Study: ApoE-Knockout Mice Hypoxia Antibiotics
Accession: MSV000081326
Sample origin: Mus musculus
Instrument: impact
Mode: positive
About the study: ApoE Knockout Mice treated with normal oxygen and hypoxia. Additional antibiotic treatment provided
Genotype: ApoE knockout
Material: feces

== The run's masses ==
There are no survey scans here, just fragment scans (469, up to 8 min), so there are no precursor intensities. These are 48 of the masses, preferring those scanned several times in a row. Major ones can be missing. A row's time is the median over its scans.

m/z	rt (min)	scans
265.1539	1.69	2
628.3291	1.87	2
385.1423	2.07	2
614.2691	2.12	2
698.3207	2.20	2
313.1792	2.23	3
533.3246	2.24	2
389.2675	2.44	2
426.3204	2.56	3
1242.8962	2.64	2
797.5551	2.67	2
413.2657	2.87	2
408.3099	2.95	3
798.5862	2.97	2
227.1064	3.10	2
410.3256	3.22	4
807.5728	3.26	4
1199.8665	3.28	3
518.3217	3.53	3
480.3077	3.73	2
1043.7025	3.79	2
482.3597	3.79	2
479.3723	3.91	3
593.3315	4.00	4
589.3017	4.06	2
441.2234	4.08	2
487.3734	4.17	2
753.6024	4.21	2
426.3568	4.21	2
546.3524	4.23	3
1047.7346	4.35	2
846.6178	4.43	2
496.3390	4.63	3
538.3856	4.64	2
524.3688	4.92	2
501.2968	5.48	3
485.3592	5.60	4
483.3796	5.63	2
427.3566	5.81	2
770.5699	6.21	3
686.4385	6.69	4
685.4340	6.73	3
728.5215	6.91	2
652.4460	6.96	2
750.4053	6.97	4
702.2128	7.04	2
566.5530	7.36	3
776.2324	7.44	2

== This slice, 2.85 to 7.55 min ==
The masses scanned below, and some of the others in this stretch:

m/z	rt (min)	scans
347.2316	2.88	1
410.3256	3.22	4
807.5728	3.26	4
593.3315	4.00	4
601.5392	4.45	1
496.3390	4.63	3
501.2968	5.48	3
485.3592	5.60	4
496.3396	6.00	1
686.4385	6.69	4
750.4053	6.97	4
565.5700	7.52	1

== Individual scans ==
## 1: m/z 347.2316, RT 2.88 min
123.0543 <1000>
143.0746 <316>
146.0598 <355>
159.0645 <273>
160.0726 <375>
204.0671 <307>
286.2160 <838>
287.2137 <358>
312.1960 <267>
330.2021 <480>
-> Best ion formula, uncertain: C20H31N2O3+.

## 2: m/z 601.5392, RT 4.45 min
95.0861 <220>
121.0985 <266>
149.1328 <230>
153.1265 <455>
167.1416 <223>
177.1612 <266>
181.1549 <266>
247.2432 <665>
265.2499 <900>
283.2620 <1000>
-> Ion formula C36H73O6+; adduct and structure open.

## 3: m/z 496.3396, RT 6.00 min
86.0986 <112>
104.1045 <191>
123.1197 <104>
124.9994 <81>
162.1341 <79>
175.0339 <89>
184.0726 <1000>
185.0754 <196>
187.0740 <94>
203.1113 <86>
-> Ion formula C24H51NO7P+; adduct and structure open. Likely class: Glycerophospholipids. A better scan would help confirm this.
Peaks:
187.0740: C12H11O2+
184.0726: C5H15NO4P+
124.9994: C2H6O4P+

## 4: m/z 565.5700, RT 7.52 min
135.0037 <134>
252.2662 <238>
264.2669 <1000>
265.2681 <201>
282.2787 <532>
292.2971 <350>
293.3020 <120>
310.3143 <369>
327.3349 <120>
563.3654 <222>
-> Not annotated.

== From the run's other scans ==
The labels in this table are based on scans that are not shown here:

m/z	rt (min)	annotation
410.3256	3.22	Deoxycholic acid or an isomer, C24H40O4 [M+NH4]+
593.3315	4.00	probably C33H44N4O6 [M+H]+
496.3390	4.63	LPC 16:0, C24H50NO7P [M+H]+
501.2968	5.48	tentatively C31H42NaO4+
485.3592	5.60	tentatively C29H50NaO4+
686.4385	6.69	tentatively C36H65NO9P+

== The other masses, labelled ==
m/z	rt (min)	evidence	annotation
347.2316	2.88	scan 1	tentatively C20H31N2O3+
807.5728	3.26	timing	probably [2M+Na]+ of the molecule that gives 410.3256 (Deoxycholic acid or an isomer)
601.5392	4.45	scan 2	probably C36H73O6+
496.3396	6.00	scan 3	probably C24H51NO7P+
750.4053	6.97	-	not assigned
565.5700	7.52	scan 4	not assigned

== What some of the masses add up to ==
- At 3.22 min, 2 masses probably come from one molecule, Deoxycholic acid or an isomer (C24H40O4): 410.3256 [M+NH4]+ and 807.5728 [2M+Na]+.